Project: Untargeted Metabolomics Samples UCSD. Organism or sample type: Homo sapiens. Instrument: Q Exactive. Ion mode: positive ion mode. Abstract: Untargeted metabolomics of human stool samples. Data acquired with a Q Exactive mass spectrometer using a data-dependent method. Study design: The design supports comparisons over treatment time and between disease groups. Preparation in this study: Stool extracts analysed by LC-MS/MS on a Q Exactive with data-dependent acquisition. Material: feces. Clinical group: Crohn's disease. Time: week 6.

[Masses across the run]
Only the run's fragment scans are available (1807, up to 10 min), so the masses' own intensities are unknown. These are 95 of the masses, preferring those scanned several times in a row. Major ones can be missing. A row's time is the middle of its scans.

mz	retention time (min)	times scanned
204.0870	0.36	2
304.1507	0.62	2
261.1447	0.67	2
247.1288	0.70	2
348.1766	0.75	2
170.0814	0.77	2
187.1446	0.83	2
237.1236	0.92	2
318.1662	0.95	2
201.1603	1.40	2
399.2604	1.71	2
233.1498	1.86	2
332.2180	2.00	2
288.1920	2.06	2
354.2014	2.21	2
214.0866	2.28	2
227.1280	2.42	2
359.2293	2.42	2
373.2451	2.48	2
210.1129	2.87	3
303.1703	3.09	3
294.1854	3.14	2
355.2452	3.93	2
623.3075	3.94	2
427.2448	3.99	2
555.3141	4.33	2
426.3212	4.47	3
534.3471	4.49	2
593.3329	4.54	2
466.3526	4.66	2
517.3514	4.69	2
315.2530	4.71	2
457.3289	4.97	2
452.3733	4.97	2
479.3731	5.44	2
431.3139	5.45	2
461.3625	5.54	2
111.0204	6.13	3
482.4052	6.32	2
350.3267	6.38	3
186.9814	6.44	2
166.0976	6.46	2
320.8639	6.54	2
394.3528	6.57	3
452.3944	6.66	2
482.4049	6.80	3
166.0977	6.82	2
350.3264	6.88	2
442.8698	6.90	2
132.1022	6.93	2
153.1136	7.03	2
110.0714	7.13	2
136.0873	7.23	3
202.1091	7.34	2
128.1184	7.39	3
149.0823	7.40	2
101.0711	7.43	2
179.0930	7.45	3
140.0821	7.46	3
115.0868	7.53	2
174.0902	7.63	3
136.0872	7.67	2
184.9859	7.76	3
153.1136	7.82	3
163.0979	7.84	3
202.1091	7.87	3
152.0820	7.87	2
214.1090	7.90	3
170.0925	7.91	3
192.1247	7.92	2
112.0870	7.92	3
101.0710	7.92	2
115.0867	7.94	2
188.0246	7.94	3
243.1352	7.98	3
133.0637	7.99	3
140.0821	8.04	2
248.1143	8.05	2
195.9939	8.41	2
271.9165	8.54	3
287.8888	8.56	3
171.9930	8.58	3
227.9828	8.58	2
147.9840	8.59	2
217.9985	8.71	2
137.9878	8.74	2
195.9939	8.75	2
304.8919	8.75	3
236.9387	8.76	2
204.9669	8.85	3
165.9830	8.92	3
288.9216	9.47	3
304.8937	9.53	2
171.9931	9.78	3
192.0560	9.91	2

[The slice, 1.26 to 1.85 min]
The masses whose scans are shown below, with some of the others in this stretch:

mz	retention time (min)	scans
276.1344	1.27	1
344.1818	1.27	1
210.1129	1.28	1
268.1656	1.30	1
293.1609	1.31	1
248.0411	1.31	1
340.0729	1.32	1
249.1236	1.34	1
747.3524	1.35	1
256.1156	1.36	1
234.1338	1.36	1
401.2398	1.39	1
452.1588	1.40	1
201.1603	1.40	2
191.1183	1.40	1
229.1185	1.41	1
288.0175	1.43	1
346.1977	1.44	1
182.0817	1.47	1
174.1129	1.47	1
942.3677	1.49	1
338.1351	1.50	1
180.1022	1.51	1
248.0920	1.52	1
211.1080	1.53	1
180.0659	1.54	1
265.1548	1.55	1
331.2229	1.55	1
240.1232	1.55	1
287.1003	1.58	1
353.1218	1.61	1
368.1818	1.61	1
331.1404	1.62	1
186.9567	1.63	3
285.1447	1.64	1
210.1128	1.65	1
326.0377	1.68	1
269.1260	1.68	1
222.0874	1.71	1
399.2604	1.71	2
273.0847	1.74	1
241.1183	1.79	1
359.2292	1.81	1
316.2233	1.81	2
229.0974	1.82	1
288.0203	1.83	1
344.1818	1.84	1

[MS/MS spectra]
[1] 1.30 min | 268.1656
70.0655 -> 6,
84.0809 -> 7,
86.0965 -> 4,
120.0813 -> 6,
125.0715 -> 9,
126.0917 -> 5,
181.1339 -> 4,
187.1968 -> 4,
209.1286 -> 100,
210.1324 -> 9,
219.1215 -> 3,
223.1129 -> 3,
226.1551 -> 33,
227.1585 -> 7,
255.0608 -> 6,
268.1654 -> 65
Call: Likely formula C13H21N3O3 ([M+H]+, ion C13H22N3O3+). Likely class: Carboxylic acids and derivatives.
Candidates for C13H21N3O3 [M+H]+, with the chance of each: CC(=O)NCCCCC1NC(=O)C2CCCN2C1=O (in silico) (21%); other (79%)
Assigned peaks: 268.1654 = C13H22N3O3+ precursor; 226.1551 = C11H20N3O2+ loss of C2H2O; 209.1286 = C11H17N2O2+ loss of C2H5NO; 181.1339 = C10H17N2O+ loss of C3H5NO2; 126.0917 = C7H12NO+; 125.0715 = C6H9N2O+; 120.0813 = C8H10N+; 86.0965 = C5H12N+; 84.0809 = C5H10N+; 70.0655 = C4H8N+

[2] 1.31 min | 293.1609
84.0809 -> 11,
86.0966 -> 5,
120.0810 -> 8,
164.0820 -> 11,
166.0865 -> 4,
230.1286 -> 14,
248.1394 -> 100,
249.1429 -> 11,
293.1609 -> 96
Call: Ion formula probably C14H21N4O3+.
Assigned peaks: 293.1609 = C14H21N4O3+ precursor; 248.1394 = C13H18N3O2+ loss of CH3NO; 230.1286 = C13H16N3O+ loss of CH5NO2; 166.0865 = C9H12NO2+; 164.0820 = C8H10N3O+; 120.0810 = C8H10N+; 86.0966 = C5H12N+; 84.0809 = C5H10N+

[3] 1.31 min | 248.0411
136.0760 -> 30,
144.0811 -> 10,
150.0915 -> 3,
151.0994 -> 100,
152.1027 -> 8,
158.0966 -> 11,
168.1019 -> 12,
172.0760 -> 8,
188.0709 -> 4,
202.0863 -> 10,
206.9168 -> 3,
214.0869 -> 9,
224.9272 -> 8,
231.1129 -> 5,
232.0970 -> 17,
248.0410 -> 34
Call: No annotation.

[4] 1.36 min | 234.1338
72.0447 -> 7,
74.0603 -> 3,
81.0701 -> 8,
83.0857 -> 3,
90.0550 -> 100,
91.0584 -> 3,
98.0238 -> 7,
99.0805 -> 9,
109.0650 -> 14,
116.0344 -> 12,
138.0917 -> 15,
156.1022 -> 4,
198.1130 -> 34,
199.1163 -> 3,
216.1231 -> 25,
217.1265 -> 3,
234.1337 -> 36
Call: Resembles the [M+H]+ spectrum of pantothenic acid (CC(C)(CO)C(O)C(=O)NCCC(=O)O, m/z 220.1179); the precursor differs by +CH2. That gives C10H19NO5 ([M+H]+). The link is tentative.
Assigned peaks: 234.1337 = C10H20NO5+ precursor; 216.1231 = C10H18NO4+ loss of H2O; 198.1130 = C10H16NO3+ loss of 2 H2O; 156.1022 = C8H14NO2+ loss of C2H6O3; 138.0917 = C8H12NO+; 116.0344 = C4H6NO3+; 109.0650 = C7H9O+; 99.0805 = C6H11O+; 98.0238 = C4H4NO2+; 90.0550 = C3H8NO2+; 83.0857 = C6H11+; 81.0701 = C6H9+; 74.0603 = C3H8NO+; 72.0447 = C3H6NO+

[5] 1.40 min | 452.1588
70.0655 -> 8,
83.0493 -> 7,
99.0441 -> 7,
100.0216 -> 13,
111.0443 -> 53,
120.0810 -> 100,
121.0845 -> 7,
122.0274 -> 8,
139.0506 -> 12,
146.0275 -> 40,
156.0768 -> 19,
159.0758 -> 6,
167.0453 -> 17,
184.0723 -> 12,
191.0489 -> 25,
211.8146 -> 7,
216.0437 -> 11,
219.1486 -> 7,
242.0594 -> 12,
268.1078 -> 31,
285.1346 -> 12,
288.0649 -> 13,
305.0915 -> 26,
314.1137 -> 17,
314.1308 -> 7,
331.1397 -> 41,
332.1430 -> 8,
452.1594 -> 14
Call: Ion formula C19H26N5O6S+; adduct and structure open.
Assigned peaks: 452.1594 = C19H26N5O6S+ precursor; 331.1397 = C16H19N4O4+; 167.0453 = C7H7N2O3+; 159.0758 = C6H11N2O3+; 156.0768 = C6H10N3O2+; 146.0275 = C5H8NO2S+; 139.0506 = C6H7N2O2+; 122.0274 = C3H8NO2S+; 120.0810 = C8H10N+; 111.0443 = C6H7O2+; 100.0216 = C4H6NS+; 99.0441 = C5H7O2+; 83.0493 = C5H7O+; 70.0655 = C4H8N+

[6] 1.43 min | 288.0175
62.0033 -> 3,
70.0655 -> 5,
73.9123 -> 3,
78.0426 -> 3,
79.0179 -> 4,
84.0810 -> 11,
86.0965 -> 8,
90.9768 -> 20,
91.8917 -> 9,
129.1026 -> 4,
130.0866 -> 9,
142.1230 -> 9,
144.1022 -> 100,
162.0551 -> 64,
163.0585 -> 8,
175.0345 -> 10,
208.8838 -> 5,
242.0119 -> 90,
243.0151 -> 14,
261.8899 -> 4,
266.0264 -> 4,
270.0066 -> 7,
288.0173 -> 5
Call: Likely formula C10H9NO7S ([M+H]+, ion C10H10NO7S+).
Candidates for C10H9NO7S [M+H]+, with the chance of each: O=C(O)CC1C(=O)Nc2ccc(OS(=O)(=O)O)cc21 (in silico) (11%); other (89%)
Assigned peaks: 288.0173 = C10H10NO7S+ precursor; 270.0066 = C10H8NO6S+ loss of H2O; 242.0119 = C9H8NO5S+ loss of CH2O2; 162.0551 = C9H8NO2+

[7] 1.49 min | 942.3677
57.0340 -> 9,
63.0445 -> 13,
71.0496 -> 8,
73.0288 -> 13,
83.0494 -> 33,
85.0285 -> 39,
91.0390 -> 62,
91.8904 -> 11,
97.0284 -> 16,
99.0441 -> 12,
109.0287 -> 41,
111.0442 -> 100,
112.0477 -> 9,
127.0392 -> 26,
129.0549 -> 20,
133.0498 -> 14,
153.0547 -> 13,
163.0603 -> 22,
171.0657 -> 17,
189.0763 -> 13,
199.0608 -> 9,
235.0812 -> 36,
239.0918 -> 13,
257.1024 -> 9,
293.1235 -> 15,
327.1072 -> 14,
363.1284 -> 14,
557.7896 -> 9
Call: Low-mass fragments fit 171.0657 C8H11O4+, 163.0603 C6H11O5+, 153.0547 C8H9O3+, 133.0498 C5H9O4+, 129.0549 C6H9O3+, 127.0392 C6H7O3+, 111.0442 C6H7O2+, 109.0287 C6H5O2+, 99.0441 C5H7O2+, 97.0284 C5H5O2+, 91.0390 C3H7O3+, 85.0285 C4H5O2+, 83.0494 C5H7O+, 73.0288 C3H5O2+, 71.0496 C4H7O+, 63.0445 C2H7O2+, 57.0340 C3H5O+. Commonly read as 163.0603 (hexose oxonium), though other structures fit.

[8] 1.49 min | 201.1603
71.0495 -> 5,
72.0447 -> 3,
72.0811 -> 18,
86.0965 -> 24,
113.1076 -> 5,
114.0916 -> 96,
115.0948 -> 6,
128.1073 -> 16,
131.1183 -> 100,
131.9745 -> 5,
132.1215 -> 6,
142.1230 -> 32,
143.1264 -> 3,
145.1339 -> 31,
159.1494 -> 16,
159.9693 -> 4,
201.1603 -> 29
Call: Likely formula C10H20N2O2 ([M+H]+, ion C10H21N2O2+).
Assigned peaks: 201.1603 = C10H21N2O2+ precursor; 159.1494 = C8H19N2O+ loss of C2H2O; 145.1339 = C7H17N2O+ loss of C3H4O; 142.1230 = C8H16NO+ loss of C2H5NO; 131.1183 = C6H15N2O+ loss of C4H6O; 128.1073 = C7H14NO+ loss of C3H7NO; 114.0916 = C6H12NO+ loss of C4H9NO; 113.1076 = C6H13N2+ loss of C4H8O2; 86.0965 = C5H12N+; 72.0811 = C4H10N+; 71.0495 = C4H7O+

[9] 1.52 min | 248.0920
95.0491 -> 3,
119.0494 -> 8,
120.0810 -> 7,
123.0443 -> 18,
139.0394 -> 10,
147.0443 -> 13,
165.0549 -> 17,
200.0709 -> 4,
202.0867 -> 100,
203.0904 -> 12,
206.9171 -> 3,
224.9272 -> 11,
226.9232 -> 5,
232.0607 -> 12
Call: Likely formula C13H13NO4 ([M+H]+, ion C13H14NO4+).
Candidates for C13H13NO4 [M+H]+, with the chance of each: 2-(but-2-ynoylamino)-3-(4-hydroxyphenyl)propanoic acid, CC#CC(=O)NC(Cc1ccc(O)cc1)C(=O)O (40%); other (60%)
Assigned peaks: 232.0607 = C12H10NO4+ loss of CH4; 202.0867 = C12H12NO2+ loss of CH2O2; 165.0549 = C9H9O3+ loss of C4H5NO; 147.0443 = C9H7O2+; 139.0394 = C7H7O3+; 123.0443 = C7H7O2+; 120.0810 = C8H10N+; 119.0494 = C8H7O+

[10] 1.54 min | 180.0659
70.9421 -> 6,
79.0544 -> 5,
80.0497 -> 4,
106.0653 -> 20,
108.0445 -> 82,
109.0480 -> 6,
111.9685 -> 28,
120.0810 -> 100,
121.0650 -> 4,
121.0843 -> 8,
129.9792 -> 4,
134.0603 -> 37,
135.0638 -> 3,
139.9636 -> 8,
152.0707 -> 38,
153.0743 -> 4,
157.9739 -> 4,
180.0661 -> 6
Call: Ion formula C9H10NO3+; adduct and structure open.
Candidates, with the chance of each: 2-[2-formyl-5-(hydroxymethyl)pyrrol-1-yl]propanoic acid, CC(C(=O)O)n1c(C=O)ccc1CO as [M+H-H2O]+ (in silico) (12%); CC1C(=O)OCc2ccc(C=O)n21 as [M+H]+ (8%); other (80%)
Assigned peaks: 180.0661 = C9H10NO3+ precursor; 152.0707 = C8H10NO2+ loss of CO; 134.0603 = C8H8NO+ loss of CH2O2; 108.0445 = C6H6NO+ loss of C3H4O2; 106.0653 = C7H8N+ loss of C2H2O3; 80.0497 = C5H6N+; 79.0544 = C6H7+

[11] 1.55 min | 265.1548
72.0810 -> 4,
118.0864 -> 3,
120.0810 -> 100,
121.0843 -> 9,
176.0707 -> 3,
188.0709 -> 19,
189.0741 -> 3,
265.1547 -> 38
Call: [M+H]+ of Phenylalanylvaline (C14H20N2O3); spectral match. CC(C)C(NC(=O)C(N)Cc1ccccc1)C(=O)O No standard was run, so an isomer is possible. Belongs to Organic acids and derivatives > Carboxylic acids and derivatives.
Assigned peaks: 265.1547 = C14H21N2O3+ precursor; 120.0810 = C8H10N+ phenylalanine immonium; 118.0864 = C5H12NO2+ (*NC(C(=O)O)C(C)C); 72.0810 = C4H10N+ valine immonium

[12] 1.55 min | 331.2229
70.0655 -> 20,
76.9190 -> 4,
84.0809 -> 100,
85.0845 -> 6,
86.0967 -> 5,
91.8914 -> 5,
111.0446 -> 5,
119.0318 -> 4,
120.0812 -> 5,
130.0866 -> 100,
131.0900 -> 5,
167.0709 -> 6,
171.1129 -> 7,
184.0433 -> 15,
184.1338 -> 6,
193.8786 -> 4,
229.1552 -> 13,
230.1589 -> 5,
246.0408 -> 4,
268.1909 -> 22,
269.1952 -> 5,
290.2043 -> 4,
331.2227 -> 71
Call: Likely formula C16H30N2O5 ([M+H]+, ion C16H31N2O5+). Likely class: Carboxylic acids and derivatives.
Candidates for C16H30N2O5 [M+H]+, with the chance of each: NC(CCCCNC(=O)CCCCCCCCC(=O)O)C(=O)O (in silico) (12%); NCCCCC(NC(=O)CCCCCCCCC(=O)O)C(=O)O (in silico) (7%); other (81%)
Assigned peaks: 331.2227 = C16H31N2O5+ precursor; 268.1909 = C15H26NO3+ loss of CH5NO2; 229.1552 = C11H21N2O3+; 184.1338 = C10H18NO2+; 171.1129 = C8H15N2O2+; 167.0709 = C9H11O3+; 130.0866 = C6H12NO2+; 120.0812 = C8H10N+; 111.0446 = C6H7O2+; 86.0967 = C5H12N+; 84.0809 = C5H10N+; 70.0655 = C4H8N+

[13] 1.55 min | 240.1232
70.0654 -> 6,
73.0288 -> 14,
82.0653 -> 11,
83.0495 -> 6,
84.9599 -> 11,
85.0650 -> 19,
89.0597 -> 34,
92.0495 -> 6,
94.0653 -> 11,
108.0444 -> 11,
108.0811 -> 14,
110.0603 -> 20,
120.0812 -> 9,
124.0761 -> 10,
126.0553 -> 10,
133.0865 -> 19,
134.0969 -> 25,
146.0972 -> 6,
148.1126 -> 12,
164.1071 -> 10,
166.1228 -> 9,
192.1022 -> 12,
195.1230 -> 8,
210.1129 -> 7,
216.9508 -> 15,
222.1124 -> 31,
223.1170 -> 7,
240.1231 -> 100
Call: Ion formula C12H18NO4+; adduct and structure open.
Candidates for C12H17NO4 [M+H]+, with the chance of each: 1-(5-carboxypentyl)pyrraline, O=Cc1ccc(CO)n1CCCCCC(=O)O (9%); O=C1C(O)C23CCCOC2OCC32CCCN12 (4%); other (87%)
Assigned peaks: 240.1231 = C12H18NO4+ precursor; 222.1124 = C12H16NO3+ loss of H2O; 210.1129 = C11H16NO3+ loss of CH2O; 192.1022 = C11H14NO2+ loss of CH4O2; 166.1228 = C10H16NO+ loss of C2H2O3; 164.1071 = C10H14NO+ loss of C2H4O3; 148.1126 = C10H14N+ loss of C2H4O4; 146.0972 = C10H12N+ loss of C2H6O4; 134.0969 = C9H12N+; 133.0865 = C6H13O3+; 126.0553 = C6H8NO2+; 124.0761 = C7H10NO+; 120.0812 = C8H10N+; 110.0603 = C6H8NO+; 108.0811 = C7H10N+; 108.0444 = C6H6NO+; 94.0653 = C6H8N+; 92.0495 = C6H6N+; 89.0597 = C4H9O2+; 85.0650 = C5H9O+; 83.0495 = C5H7O+; 82.0653 = C5H8N+; 73.0288 = C3H5O2+; 70.0654 = C4H8N+

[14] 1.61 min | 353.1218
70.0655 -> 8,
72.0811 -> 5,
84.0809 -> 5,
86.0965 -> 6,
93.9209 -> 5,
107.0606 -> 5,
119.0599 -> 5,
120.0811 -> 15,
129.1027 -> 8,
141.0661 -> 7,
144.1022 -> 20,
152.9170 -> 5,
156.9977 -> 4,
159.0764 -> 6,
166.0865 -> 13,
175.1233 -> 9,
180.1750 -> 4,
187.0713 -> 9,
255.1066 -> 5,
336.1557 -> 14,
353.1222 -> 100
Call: Ion formula C16H18N4NaO4+; adduct and structure open. This ion alone may not settle the call.
Assigned peaks: 353.1222 = C16H18N4NaO4+ precursor; 187.0713 = C7H11N2O4+; 175.1233 = C11H15N2+; 166.0865 = C9H12NO2+; 159.0764 = C6H11N2O3+; 144.1022 = C7H14NO2+; 141.0661 = C6H9N2O2+; 129.1027 = C6H13N2O+; 120.0811 = C8H10N+; 119.0599 = C7H7N2+; 107.0606 = C6H7N2+; 86.0965 = C5H12N+; 84.0809 = C5H10N+; 72.0811 = C4H10N+; 70.0655 = C4H8N+

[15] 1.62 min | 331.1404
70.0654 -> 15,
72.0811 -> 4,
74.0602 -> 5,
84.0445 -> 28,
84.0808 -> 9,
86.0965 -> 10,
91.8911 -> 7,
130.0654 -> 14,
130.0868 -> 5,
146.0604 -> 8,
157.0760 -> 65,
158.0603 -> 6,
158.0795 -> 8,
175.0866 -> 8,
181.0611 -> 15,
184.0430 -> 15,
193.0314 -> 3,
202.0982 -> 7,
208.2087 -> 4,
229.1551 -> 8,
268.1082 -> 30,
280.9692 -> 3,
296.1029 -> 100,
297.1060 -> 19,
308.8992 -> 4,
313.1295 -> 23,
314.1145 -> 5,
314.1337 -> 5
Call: Ion formula C16H19N4O4+; adduct and structure open.
Assigned peaks: 314.1145 = C16H16N3O4+ loss of NH3; 313.1295 = C16H17N4O3+ loss of H2O; 296.1029 = C16H14N3O3+ loss of H2O + NH3; 268.1082 = C15H14N3O2+ loss of CH5NO2; 202.0982 = C11H12N3O+; 181.0611 = C8H9N2O3+; 175.0866 = C10H11N2O+; 158.0603 = C10H8NO+; 157.0760 = C10H9N2+; 146.0604 = C9H8NO+; 130.0868 = C6H12NO2+; 130.0654 = C9H8N+; 86.0965 = C5H12N+; 84.0808 = C5H10N+; 84.0445 = C4H6NO+; 74.0602 = C3H8NO+; 72.0811 = C4H10N+; 70.0654 = C4H8N+

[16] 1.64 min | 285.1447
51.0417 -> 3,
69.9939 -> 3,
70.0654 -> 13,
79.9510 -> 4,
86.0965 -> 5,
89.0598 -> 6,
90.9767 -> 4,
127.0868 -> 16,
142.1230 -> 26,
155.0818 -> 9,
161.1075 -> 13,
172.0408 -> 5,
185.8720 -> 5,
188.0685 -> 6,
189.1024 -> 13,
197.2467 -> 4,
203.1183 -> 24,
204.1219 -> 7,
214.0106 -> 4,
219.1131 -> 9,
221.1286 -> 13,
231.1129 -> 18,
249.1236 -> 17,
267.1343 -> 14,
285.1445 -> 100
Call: Likely formula C13H20N2O5 ([M+H]+, ion C13H21N2O5+).
Assigned peaks: 285.1445 = C13H21N2O5+ precursor; 267.1343 = C13H19N2O4+ loss of H2O; 249.1236 = C13H17N2O3+ loss of 2 H2O; 231.1129 = C13H15N2O2+ loss of 3 H2O; 221.1286 = C12H17N2O2+ loss of CH2O2 + H2O; 219.1131 = C12H15N2O2+; 203.1183 = C12H15N2O+; 189.1024 = C11H13N2O+; 161.1075 = C10H13N2+; 155.0818 = C7H11N2O2+; 142.1230 = C8H16NO+; 127.0868 = C6H11N2O+; 89.0598 = C4H9O2+; 86.0965 = C5H12N+; 70.0654 = C4H8N+

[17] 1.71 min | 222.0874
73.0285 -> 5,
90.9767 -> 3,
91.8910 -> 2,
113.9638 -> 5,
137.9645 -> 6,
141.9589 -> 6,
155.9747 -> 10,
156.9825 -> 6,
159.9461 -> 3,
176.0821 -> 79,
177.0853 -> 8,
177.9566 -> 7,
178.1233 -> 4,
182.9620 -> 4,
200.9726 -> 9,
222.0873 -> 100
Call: Likely formula C10H11N3O3 ([M+H]+, ion C10H12N3O3+).
Assigned peaks: 222.0873 = C10H12N3O3+ precursor; 176.0821 = C9H10N3O+ loss of CH2O2; 73.0285 = C3H5O2+

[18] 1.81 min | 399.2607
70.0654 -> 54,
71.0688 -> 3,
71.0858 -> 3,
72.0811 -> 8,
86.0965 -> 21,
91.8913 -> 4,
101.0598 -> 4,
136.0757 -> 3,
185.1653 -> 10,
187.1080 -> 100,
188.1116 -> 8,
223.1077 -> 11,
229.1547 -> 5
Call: Likely formula C19H34N4O5 ([M+H]+, ion C19H35N4O5+). Likely class: Polypeptides.
Candidates for C19H34N4O5 [M+H]+, with the chance of each: CC(C)CC(N)C(=O)NC(C(=O)N1CCCC1C(=O)NC(C)C(=O)O)C(C)C (in silico) (6%); CCC(C)C(N)C(=O)NC(C(=O)N1CCCC1C(=O)NC(C)C(=O)O)C(C)C (in silico) (4%); CCC(C)C(NC(=O)C(N)C(C)C)C(=O)N1CCCC1C(=O)NC(C)C(=O)O (in silico) (4%); other (86%)
Assigned peaks: 229.1547 = C11H21N2O3+; 223.1077 = C11H15N2O3+; 187.1080 = C8H15N2O3+; 185.1653 = C10H21N2O+; 101.0598 = C5H9O2+; 86.0965 = C5H12N+; 72.0811 = C4H10N+; 70.0654 = C4H8N+

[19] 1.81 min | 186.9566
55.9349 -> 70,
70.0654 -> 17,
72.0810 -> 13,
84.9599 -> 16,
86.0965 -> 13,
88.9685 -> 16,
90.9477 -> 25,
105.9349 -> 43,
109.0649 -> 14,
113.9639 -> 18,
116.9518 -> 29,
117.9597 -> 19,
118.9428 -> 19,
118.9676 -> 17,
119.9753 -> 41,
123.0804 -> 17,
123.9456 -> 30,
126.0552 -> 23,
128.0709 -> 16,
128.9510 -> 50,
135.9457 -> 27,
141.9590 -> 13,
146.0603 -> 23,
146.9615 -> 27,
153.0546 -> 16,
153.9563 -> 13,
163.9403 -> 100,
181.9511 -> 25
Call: Likely inorganic or metal-containing ion.

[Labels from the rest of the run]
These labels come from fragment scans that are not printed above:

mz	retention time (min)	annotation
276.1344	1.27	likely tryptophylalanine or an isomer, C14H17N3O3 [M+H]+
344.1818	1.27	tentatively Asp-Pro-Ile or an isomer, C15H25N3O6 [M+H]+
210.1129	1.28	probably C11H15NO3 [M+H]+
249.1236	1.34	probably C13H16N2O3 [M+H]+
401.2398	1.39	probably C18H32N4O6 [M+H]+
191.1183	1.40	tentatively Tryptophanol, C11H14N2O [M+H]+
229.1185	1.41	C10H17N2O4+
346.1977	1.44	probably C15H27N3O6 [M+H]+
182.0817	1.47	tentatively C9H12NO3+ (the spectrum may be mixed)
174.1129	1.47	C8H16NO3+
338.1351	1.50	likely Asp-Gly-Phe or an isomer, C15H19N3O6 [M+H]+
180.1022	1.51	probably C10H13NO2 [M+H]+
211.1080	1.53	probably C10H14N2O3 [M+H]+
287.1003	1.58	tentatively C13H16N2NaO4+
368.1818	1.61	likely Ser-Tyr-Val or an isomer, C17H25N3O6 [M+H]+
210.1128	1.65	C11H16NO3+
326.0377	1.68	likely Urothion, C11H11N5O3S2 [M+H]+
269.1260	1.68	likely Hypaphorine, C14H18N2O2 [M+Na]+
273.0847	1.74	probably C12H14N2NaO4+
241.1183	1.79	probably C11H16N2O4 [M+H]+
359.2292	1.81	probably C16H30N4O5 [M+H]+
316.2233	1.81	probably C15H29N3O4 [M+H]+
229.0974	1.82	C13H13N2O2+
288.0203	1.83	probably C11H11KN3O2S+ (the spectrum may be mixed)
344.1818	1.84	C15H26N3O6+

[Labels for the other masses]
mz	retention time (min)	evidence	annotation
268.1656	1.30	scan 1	probably C13H21N3O3 [M+H]+
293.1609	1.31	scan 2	tentatively C14H21N4O3+
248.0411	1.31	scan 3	unknown
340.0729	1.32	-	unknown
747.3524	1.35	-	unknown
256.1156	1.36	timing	probably [M+Na]+ of the molecule that gives 234.1338 (C10H19NO5)
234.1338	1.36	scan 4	probably C10H19NO5 [M+H]+
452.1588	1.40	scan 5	C19H26N5O6S+
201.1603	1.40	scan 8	probably C10H20N2O2 [M+H]+
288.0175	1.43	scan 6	probably C10H9NO7S [M+H]+
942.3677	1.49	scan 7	unknown
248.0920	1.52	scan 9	probably C13H13NO4 [M+H]+
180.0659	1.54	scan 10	C9H10NO3+
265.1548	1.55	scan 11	putatively Phenylalanylvaline, C14H20N2O3 [M+H]+
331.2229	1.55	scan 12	probably C16H30N2O5 [M+H]+
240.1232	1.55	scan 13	C12H18NO4+
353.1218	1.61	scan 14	probably C16H18N4NaO4+
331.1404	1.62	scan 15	C16H19N4O4+
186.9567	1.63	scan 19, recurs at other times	probably an inorganic or metal-containing ion (perhaps background, or a peak's tail)
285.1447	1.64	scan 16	probably C13H20N2O5 [M+H]+
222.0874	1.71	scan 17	probably C10H11N3O3 [M+H]+
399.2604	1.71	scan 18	probably C19H34N4O5 [M+H]+

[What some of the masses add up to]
- At 1.36 min, 2 masses probably come from one molecule, C10H19NO5: 234.1338 [M+H]+ and 256.1156 [M+Na]+.